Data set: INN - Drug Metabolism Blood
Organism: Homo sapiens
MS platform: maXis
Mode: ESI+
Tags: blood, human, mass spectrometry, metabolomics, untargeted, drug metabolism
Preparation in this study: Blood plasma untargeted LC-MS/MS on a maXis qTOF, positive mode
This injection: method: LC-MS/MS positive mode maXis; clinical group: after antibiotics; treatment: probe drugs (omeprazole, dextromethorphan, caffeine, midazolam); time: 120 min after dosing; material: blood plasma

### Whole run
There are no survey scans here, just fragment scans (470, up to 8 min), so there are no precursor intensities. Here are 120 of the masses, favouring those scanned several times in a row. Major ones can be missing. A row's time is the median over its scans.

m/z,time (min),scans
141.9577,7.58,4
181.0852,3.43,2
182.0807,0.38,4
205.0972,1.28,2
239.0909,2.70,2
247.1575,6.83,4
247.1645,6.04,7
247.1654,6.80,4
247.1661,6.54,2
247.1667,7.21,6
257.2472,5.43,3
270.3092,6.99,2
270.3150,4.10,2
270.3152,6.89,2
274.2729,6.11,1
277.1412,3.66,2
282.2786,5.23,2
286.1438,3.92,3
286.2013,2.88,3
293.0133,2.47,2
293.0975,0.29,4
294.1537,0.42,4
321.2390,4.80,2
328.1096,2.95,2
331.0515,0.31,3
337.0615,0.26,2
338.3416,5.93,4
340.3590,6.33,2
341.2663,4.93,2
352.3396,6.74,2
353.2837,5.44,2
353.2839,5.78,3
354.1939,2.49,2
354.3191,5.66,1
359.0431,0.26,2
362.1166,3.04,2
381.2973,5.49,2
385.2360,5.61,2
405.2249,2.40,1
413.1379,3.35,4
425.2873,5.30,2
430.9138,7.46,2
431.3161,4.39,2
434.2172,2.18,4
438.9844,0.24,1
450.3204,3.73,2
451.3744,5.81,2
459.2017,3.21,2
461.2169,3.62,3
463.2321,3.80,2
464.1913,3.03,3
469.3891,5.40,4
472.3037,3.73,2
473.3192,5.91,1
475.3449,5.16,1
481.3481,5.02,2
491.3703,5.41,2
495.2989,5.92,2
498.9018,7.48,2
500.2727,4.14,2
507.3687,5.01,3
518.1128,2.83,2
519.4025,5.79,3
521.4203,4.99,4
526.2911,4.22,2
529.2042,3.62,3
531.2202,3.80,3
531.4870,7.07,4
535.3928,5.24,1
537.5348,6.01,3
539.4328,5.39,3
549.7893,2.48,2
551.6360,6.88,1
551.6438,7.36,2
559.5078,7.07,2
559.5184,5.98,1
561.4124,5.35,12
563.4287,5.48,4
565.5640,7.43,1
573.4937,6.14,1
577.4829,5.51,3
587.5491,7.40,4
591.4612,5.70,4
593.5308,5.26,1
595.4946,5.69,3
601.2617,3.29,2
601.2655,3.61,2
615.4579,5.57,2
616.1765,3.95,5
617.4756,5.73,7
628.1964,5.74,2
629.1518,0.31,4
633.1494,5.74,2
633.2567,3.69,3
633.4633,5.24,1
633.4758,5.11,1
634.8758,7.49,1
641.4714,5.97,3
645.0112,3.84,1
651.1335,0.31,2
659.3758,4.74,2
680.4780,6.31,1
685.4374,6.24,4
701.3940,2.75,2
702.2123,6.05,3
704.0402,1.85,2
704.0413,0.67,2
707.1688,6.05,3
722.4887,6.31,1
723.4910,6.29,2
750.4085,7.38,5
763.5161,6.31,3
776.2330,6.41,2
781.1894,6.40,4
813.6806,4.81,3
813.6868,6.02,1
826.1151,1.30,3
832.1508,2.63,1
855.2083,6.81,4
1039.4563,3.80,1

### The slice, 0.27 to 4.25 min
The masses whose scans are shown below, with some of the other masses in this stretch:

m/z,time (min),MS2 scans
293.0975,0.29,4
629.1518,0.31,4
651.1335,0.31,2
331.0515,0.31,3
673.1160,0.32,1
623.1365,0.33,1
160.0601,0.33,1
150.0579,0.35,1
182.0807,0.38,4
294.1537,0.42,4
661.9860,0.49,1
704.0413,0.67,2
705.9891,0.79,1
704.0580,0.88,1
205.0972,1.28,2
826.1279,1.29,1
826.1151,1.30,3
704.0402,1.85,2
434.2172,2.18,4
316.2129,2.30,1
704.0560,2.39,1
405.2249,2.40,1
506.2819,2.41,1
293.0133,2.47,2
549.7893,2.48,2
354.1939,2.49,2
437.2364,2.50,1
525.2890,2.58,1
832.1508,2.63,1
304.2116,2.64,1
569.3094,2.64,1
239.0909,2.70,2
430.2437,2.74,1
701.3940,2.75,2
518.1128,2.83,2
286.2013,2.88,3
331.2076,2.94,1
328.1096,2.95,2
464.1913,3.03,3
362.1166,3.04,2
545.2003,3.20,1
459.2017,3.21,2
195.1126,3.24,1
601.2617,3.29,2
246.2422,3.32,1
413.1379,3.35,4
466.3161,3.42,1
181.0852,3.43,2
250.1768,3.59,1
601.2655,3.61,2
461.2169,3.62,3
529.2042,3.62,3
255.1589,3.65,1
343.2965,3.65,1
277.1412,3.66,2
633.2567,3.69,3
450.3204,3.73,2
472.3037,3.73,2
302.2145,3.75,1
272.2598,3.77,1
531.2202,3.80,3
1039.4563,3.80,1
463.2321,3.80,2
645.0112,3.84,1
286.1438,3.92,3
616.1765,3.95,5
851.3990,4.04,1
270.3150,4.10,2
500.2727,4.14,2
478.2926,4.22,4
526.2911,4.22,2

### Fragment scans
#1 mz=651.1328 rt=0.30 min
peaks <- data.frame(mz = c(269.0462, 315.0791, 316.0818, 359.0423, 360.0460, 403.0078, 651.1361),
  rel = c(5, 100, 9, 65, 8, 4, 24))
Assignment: Tentative formulas, best first: C32H27O15+ 0.28; C30H28NaO15+ 0.21. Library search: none.

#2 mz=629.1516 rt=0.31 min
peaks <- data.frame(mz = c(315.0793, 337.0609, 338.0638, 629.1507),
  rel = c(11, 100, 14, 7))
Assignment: Tentative formulas, best first: C30H29O15+ 0.40. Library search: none.

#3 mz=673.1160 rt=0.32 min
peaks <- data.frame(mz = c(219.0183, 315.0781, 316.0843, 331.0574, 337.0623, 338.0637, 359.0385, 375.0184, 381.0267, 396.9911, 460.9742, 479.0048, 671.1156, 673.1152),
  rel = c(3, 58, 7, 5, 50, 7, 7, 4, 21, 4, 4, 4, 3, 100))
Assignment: Possibly a dimer of the ion at 337.0623. Tentative formulas, best first: C27H30O18P+ 0.12. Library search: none.

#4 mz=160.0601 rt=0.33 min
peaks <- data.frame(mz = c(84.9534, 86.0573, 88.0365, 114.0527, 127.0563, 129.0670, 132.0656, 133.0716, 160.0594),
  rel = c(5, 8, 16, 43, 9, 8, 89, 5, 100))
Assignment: Ion formula C6H10NO4+; adduct and structure open. A better scan would help confirm this.
Chance of each structure: 0.09 2-(2-oxomorpholin-4-yl)acetic acid, O=C(O)CN1CCOC(=O)C1 as [M+H]+; 0.06 N-(2-hydroxyethyl)iminodiacetic acid, O=C(O)CN(CCO)CC(=O)O as [M+H-H2O]+; 0.85 not listed
Peak assignments: 132.0656 = C5H10NO3+ loss of CO; 160.0594 = C6H10NO4+ (precursor)

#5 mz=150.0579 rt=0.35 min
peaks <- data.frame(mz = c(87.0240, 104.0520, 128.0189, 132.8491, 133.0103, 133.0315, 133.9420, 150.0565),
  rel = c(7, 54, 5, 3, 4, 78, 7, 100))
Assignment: Likely Methionine, CSCCC(N)C(=O)O (C5H11NO2S, [M+H]+). Class: Carboxylic acids and derivatives.
Chance of each structure for C5H11NO2S [M+H]+: 0.89 Methionine, CSCCC(N)C(=O)O; 0.11 not listed
Peak assignments: 104.0520 = C4H10NS+ loss of CH2O2; 133.0315 = C5H9O2S+ loss of NH3; 150.0565 = C5H12NO2S+ (precursor)

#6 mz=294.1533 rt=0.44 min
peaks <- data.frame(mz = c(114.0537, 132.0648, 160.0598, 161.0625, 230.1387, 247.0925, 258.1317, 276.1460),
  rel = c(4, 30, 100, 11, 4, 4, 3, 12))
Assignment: Ion C12H24NO7+, likely [M+H]+ of C12H23NO7; structure open. Class: Carboxylic acids and derivatives.
Peak assignments: 114.0537 = C5H8NO2+ loss of C7H16O5; 132.0648 = C5H10NO3+ loss of C7H14O4; 160.0598 = C6H10NO4+ loss of C6H14O3; 230.1387 = C11H20NO4+ loss of CH2O2 + H2O; 276.1460 = C12H22NO6+ loss of H2O

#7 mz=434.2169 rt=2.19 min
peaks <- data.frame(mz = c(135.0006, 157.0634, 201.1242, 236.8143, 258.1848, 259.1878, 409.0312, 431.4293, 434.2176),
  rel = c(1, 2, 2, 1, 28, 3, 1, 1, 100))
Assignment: Best ion formula, uncertain: C23H32NO7+. A better scan would help confirm this.
Chance of each structure for C23H31NO7 [M+H]+: 0.24 dextrorphan O-glucuronide, CN1CCC23CCCCC2C1Cc1ccc(OC2OC(C(=O)O)C(O)C(O)C2O)cc13; 0.03 CN1CCC23CCC1CC2CCc1ccc(OC2OC(C(=O)O)C(O)C(O)C2O)cc13; 0.73 not listed
Peak assignments: 157.0634 = C11H9O+; 258.1848 = C17H24NO+ loss of C6H8O6; 434.2176 = C23H32NO7+ (precursor)

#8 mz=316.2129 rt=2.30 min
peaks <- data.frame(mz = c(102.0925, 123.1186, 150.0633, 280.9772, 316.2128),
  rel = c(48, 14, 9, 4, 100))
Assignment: Best ion formula, uncertain: C16H30NO5+.
Peak assignments: 102.0925 = C5H12NO+; 123.1186 = C9H15+ loss of C7H15NO5; 316.2128 = C16H30NO5+ (precursor)

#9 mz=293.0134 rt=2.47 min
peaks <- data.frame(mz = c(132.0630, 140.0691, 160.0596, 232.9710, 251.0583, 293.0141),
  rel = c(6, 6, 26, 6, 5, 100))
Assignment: Likely sulfamethizole, Cc1nnc(NS(=O)(=O)c2ccc(N)cc2)s1 (C9H10N4O2S2, [M+Na]+). Class: Benzene and substituted derivatives. Another ion of the same compound would help confirm this.

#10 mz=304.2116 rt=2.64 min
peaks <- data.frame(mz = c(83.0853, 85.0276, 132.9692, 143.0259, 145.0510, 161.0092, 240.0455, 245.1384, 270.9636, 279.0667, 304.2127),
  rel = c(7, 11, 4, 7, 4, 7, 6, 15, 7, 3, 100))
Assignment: Ion formula C15H30NO5+; adduct and structure open. Class: Fatty Acyls. A better scan would help confirm this.
Peak assignments: 83.0853 = C6H11+; 85.0276 = C4H5O2+; 145.0510 = C6H9O4+ loss of C9H21NO; 245.1384 = C12H21O5+ loss of C3H9N; 304.2127 = C15H30NO5+ (precursor)

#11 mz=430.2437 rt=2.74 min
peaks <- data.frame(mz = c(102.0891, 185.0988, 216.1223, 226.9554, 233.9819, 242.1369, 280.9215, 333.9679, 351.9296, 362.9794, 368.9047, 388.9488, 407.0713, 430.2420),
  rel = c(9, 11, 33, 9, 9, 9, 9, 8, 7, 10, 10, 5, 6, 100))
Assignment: Ion formula C21H36NO8+; adduct and structure open. A better scan would help confirm this.

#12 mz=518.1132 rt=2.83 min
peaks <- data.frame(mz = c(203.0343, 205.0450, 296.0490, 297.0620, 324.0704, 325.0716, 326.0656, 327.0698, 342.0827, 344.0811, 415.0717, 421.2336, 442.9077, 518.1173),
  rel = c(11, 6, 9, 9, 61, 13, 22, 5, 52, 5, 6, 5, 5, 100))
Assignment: Tentatively 1-hydroxymidazolam beta-glucuronide, O=C(O)C1OC(OCc2ncc3n2-c2ccc(Cl)cc2C(c2ccccc2F)=NC3)C(O)C(O)C1O or a related isomer (C24H21ClFN3O7, [M+H]+). Class: Benzodiazepines.
Peak assignments: 342.0827 = C18H14ClFN3O+ loss of C6H8O6; 518.1173 = C24H22ClFN3O7+ (precursor)

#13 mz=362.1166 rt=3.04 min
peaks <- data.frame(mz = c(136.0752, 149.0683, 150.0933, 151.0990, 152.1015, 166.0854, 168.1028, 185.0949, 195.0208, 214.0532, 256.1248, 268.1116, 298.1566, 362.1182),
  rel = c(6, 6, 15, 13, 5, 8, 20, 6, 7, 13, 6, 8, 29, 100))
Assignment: [M+H]+ of C17H19N3O4S; best candidate, uncertain: Omeprazole sulfone, COc1ccc2nc(S(=O)(=O)Cc3ncc(C)c(OC)c3C)[nH]c2c1. Class: Benzimidazoles.
Chance of each structure for C17H19N3O4S [M+H]+: 0.58 Omeprazole sulfone, COc1ccc2nc(S(=O)(=O)Cc3ncc(C)c(OC)c3C)[nH]c2c1; 0.09 COc1c(C)cnc(CS(=O)(=O)c2nc3ccccc3n2OC)c1C; 0.05 COc1ccc2[nH]c(S(=O)Cc3ncc(C)c(OC)c3C)nc2c1O; 0.03 COc1c(C)cnc(CS(=O)c2nc3ccc(CO)cc3[nH]2)c1CO; 0.25 not listed
Peak assignments: 136.0752 = C8H10NO+; 166.0854 = C9H12NO2+ loss of C8H8N2O2S; 168.1028 = C9H14NO2+ loss of C8H6N2O2S; 185.0949 = C13H13O+ loss of C4H7N3O3S; 214.0532 = C9H12NO3S+ loss of C8H8N2O; 298.1566 = C17H20N3O2+ loss of O2S; 362.1182 = C17H20N3O4S+ (precursor)

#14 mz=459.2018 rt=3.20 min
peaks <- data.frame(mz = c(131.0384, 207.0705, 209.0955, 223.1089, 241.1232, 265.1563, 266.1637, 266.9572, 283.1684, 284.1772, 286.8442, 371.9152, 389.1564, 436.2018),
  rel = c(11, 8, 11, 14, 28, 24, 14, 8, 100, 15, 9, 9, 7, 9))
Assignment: Best ion formula, uncertain: C25H31O8+.
Peak assignments: 209.0955 = C15H13O+; 241.1232 = C16H17O2+; 265.1563 = C19H21O+ loss of C6H10O7; 283.1684 = C19H23O2+ loss of C6H8O6; 389.1564 = C21H25O7+ loss of C4H6O

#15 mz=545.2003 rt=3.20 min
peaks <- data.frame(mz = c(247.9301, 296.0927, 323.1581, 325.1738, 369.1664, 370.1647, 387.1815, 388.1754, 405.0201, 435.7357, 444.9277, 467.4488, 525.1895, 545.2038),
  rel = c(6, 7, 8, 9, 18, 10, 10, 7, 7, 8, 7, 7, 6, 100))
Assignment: Best ion formula, uncertain: C26H34NaO11+. A better scan would help confirm this.

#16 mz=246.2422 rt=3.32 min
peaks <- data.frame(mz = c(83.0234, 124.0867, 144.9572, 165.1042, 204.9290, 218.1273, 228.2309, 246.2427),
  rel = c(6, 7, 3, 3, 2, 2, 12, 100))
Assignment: Best ion formula, uncertain: C14H32NO2+. A better scan would help confirm this.

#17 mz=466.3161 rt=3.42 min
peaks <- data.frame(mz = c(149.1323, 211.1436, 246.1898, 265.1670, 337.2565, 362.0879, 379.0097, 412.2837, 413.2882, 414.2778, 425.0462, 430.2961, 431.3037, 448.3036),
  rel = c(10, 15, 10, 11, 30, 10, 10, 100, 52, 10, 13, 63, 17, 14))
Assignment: Ion C26H44NO6+, likely [M+H]+ of C26H43NO6; structure open. Class: Steroids and steroid derivatives.
Chance of each structure for C26H43NO6 [M+H]+: 0.05 CC(CCC(=O)NCC(=O)O)C1CCC2C3(O)CCC4CC(O)CCC4(C)C3CC(O)C12C; 0.04 glycohyocholic acid, CC(CCC(=O)NCC(=O)O)C1CCC2C3C(O)C(O)C4CC(O)CCC4(C)C3CCC12C; 0.04 glycocholic acid, CC(CCC(=O)NCC(=O)O)C1CCC2C3C(O)CC4CC(O)CCC4(C)C3CC(O)C12C; 0.87 not listed
Peak assignments: 149.1323 = C11H17+; 412.2837 = C26H38NO3+ loss of 3 H2O; 413.2882 = C23H41O6+ loss of C3H3N; 430.2961 = C26H40NO4+ loss of 2 H2O; 448.3036 = C26H42NO5+ loss of H2O

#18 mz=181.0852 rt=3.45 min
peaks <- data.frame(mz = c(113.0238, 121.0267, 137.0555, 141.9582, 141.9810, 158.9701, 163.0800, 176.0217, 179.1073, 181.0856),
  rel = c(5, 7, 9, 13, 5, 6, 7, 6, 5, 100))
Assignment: Ion formula C10H13O3+; adduct and structure open. A better scan would help confirm this.

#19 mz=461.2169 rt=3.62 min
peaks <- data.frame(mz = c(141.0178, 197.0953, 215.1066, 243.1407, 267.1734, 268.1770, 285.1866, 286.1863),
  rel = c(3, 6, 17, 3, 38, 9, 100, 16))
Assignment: Ion C25H33O8+, likely [M+H]+ of C25H32O8; structure open.
Peak assignments: 197.0953 = C14H13O+; 215.1066 = C14H15O2+; 267.1734 = C19H23O+ loss of C6H10O7; 285.1866 = C19H25O2+ loss of C6H8O6

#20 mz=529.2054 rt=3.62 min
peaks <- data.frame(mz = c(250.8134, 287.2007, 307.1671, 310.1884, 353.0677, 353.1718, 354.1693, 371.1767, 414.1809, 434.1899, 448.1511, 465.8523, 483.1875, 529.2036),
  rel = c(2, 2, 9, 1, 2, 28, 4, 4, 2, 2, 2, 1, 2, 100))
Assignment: Best ion formula, uncertain: C26H34NaO10+.
Peak assignments: 353.1718 = C20H26NaO4+ loss of C6H8O6; 529.2036 = C26H34NaO10+ (precursor)

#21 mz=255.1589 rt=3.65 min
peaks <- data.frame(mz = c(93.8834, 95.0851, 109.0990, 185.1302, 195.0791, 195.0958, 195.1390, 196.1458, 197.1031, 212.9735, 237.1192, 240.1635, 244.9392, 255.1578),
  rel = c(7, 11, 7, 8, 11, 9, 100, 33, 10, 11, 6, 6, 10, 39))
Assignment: Best ion formula, uncertain: C12H24NaO4+. A better scan would help confirm this.
Peak assignments: 195.1390 = C12H19O2+; 255.1578 = C12H24NaO4+ (precursor)

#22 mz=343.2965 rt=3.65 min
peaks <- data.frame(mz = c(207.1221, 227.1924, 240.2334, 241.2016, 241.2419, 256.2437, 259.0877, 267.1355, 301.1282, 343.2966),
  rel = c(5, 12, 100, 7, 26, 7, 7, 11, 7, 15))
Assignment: Best ion formula, uncertain: C19H39N2O3+. Class: Carboxylic acids and derivatives.
Peak assignments: 240.2334 = C15H30NO+ loss of C4H9NO2; 343.2966 = C19H39N2O3+ (precursor)

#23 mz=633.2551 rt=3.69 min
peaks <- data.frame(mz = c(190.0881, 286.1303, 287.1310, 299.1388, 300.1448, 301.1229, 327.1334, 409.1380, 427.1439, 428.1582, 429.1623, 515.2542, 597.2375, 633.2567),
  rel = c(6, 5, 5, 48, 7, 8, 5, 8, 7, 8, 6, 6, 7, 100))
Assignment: Best ion formula, uncertain: C33H37N4O9+. The call may need more than this one scan.
Peak assignments: 190.0881 = C11H12NO2+; 286.1303 = C13H20NO6+; 299.1388 = C17H19N2O3+; 428.1582 = C25H22N3O4+; 597.2375 = C33H33N4O7+ loss of 2 H2O; 633.2567 = C33H37N4O9+ (precursor)

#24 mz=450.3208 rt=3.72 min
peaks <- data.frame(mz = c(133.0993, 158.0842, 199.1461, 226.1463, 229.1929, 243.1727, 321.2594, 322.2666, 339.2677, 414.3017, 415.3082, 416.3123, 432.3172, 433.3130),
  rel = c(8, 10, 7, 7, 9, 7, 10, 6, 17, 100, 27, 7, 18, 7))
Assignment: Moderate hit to Glycoursodeoxycholic acid, CC(CCC(=O)NCC(=O)O)C1CCC2C3C(O)CC4CC(O)CCC4(C)C3CCC12C; C26H43NO5 as [M+H]+. The formula is firmer than the structure. Ambiguous: Glycohyodeoxycholic acid (CC(CCC(=O)NCC(=O)O)C1CCC2C3CC(O)C4CC(O)CCC4(C)C3CCC12C) fits too. (Lipids and lipid-like molecules / Steroids and steroid derivatives).
Peak assignments: 321.2594 = C24H33+; 339.2677 = C24H35O+; 414.3017 = C26H40NO3+ loss of 2 H2O

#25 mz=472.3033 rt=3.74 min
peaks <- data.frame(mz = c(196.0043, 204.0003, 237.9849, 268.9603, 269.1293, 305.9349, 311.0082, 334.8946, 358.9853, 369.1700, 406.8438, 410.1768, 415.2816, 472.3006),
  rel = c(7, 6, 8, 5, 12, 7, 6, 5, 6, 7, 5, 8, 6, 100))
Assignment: Elutes with scan 24, and together they fit one molecule, C26H43NO5, as [M+H]+ there and [M+Na]+ here. The ion is then C26H43NNaO5+.

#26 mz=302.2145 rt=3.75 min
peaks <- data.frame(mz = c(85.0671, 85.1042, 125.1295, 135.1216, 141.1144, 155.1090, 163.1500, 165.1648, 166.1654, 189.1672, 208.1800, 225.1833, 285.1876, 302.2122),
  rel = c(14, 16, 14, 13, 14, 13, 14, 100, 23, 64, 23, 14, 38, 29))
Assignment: Ion formula C16H32NO2S+; adduct and structure open. A better scan would help confirm this.
Peak assignments: 163.1500 = C12H19+; 165.1648 = C12H21+ loss of C4H11NO2S; 189.1672 = C11H25S+ loss of C5H7NO2; 225.1833 = C14H25O2+ loss of C2H7NS; 285.1876 = C16H29O2S+ loss of NH3; 302.2122 = C16H32NO2S+ (precursor)

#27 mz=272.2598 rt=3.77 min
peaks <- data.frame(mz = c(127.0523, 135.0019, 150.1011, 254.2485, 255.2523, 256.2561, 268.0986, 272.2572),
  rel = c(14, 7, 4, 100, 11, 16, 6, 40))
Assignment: Ion formula C16H34NO2+; adduct and structure open. A better scan would help confirm this.
Chance of each structure for C16H33NO2 [M+H]+: 0.15 3-dehydrohexadecasphinganine, CCCCCCCCCCCCCC(=O)C(N)CO; 0.85 not listed
Peak assignments: 254.2485 = C16H32NO+ loss of H2O; 272.2572 = C16H34NO2+ (precursor)

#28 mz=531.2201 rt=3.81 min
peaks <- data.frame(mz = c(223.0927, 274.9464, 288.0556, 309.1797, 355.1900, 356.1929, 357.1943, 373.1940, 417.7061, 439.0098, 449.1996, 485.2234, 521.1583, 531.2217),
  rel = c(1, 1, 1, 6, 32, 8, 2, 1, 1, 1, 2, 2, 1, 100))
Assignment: Ion C26H36NaO10+, likely [M+Na]+ of C26H36O10; structure open.
Peak assignments: 223.0927 = C10H16NaO4+; 309.1797 = C19H26NaO2+; 531.2217 = C26H36NaO10+ (precursor)

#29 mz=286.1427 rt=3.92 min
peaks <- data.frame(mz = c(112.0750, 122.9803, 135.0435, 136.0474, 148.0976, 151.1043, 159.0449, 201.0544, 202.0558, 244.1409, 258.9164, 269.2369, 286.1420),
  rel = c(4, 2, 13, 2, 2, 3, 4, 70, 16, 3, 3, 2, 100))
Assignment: Ion formula C17H20NO3+; adduct and structure open. Class: Benzodioxoles. A better scan would help confirm this.
Peak assignments: 112.0750 = C6H10NO+ loss of C11H10O2; 135.0435 = C8H7O2+ loss of C9H13NO; 159.0449 = C10H7O2+ loss of C7H13NO; 201.0544 = C12H9O3+ loss of C5H11N; 286.1420 = C17H20NO3+ (precursor)

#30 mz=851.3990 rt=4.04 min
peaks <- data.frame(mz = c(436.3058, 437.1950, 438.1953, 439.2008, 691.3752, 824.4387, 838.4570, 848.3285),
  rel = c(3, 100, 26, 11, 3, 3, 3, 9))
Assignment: Best ion formula, uncertain: C48H60NaO12+.

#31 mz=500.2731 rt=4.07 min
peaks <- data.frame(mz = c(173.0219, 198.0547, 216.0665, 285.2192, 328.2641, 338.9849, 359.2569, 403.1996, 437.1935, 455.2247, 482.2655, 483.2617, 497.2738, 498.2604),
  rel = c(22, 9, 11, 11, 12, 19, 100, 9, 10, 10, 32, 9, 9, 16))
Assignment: Tentatively the lipid LPE 20:5 (C25H42NO7P, [M+H]+). A better scan would help confirm this.
Peak assignments: 216.0665 = C12H10NO3+; 285.2192 = C20H29O+; 328.2641 = C22H34NO+ loss of C3H9O6P; 359.2569 = C23H35O3+ loss of C2H8NO4P; 455.2247 = C23H36O7P+ loss of C2H7N; 482.2655 = C25H41NO6P+ loss of H2O

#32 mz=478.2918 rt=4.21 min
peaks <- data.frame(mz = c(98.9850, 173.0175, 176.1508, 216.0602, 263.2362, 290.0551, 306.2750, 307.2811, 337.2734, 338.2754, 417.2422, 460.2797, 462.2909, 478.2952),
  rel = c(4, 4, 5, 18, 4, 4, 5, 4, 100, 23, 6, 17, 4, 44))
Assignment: Lipid: LPE 18:2 (C23H44NO7P, [M+H]+).
Peak assignments: 337.2734 = C21H37O3+ loss of C2H8NO4P; 417.2422 = C21H38O6P+ loss of C2H7NO; 460.2797 = C23H43NO6P+ loss of H2O; 478.2952 = C23H45NO7P+ (precursor)

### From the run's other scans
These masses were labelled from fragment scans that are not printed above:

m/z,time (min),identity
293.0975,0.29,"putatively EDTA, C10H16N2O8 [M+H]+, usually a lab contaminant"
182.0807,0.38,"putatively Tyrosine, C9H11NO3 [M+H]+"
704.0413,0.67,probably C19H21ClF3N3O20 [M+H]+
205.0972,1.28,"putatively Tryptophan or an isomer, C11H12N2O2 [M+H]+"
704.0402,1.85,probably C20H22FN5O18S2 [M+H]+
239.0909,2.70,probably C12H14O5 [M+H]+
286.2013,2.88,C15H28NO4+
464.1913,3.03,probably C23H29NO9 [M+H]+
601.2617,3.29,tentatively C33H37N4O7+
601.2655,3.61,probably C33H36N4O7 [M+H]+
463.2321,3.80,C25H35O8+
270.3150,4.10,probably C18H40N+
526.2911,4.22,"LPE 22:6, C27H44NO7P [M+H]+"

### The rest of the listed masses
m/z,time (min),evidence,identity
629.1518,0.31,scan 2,unassigned
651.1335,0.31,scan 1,unassigned
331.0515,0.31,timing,"probably [M+K]+ of the molecule that gives 293.0975 (putatively EDTA), usually a lab contaminant"
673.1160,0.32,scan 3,unassigned
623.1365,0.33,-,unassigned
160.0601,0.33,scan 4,probably C6H10NO4+
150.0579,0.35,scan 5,"likely Methionine, C5H11NO2S [M+H]+"
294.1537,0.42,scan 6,probably C12H23NO7 [M+H]+
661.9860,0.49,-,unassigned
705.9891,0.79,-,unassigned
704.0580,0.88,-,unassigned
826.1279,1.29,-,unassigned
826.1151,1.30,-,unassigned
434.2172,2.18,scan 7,tentatively C23H32NO7+
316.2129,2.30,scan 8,tentatively C16H30NO5+
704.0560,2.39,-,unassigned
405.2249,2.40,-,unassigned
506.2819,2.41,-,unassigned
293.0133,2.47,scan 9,"likely sulfamethizole, C9H10N4O2S2 [M+Na]+, often an added standard"
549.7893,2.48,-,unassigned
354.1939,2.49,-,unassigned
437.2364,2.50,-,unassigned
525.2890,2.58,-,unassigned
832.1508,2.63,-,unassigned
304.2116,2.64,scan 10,probably C15H30NO5+
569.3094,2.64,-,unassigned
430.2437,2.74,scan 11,probably C21H36NO8+
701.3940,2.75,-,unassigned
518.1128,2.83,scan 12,"tentatively 1-hydroxymidazolam beta-glucuronide or an isomer, C24H21ClFN3O7 [M+H]+"
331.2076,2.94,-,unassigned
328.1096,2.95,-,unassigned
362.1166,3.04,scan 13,"tentatively Omeprazole sulfone, C17H19N3O4S [M+H]+"
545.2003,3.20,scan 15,tentatively C26H34NaO11+
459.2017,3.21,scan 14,tentatively C25H31O8+
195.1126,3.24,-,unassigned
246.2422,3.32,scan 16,tentatively C14H32NO2+
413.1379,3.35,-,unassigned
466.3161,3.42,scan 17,probably C26H43NO6 [M+H]+
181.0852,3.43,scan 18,probably C10H13O3+
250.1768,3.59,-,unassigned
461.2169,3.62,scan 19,probably C25H32O8 [M+H]+
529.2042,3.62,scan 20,tentatively C26H34NaO10+
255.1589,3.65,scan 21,tentatively C12H24NaO4+
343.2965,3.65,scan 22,tentatively C19H39N2O3+
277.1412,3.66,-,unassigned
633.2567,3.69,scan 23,tentatively C33H37N4O9+
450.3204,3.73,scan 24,"tentatively Glycoursodeoxycholic acid or an isomer, C26H43NO5 [M+H]+"
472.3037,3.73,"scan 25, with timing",probably [M+Na]+ of the molecule that gives 450.3204 (tentatively Glycoursodeoxycholic acid or an isomer)
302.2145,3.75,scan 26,probably C16H32NO2S+
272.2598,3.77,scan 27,probably C16H34NO2+
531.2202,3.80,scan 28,probably C26H36O10 [M+Na]+
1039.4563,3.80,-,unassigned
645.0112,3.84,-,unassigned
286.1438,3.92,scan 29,probably C17H20NO3+
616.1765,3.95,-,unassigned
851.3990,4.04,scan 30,tentatively C48H60NaO12+
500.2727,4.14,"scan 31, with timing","tentatively LPE 20:5, C25H42NO7P [M+H]+, though it may just be [M+Na]+ of the molecule that gives 478.2926 (LPE 18:2)"
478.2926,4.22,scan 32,"LPE 18:2, C23H44NO7P [M+H]+"

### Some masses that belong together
- At 0.29 min, 2 masses probably come from one molecule, putatively EDTA (C10H16N2O8), usually a lab contaminant: 293.0975 [M+H]+ and 331.0515 [M+K]+.
- At 3.73 min, 2 masses probably come from one molecule, tentatively Glycoursodeoxycholic acid or an isomer (C26H43NO5): 450.3204 [M+H]+ and 472.3037 [M+Na]+.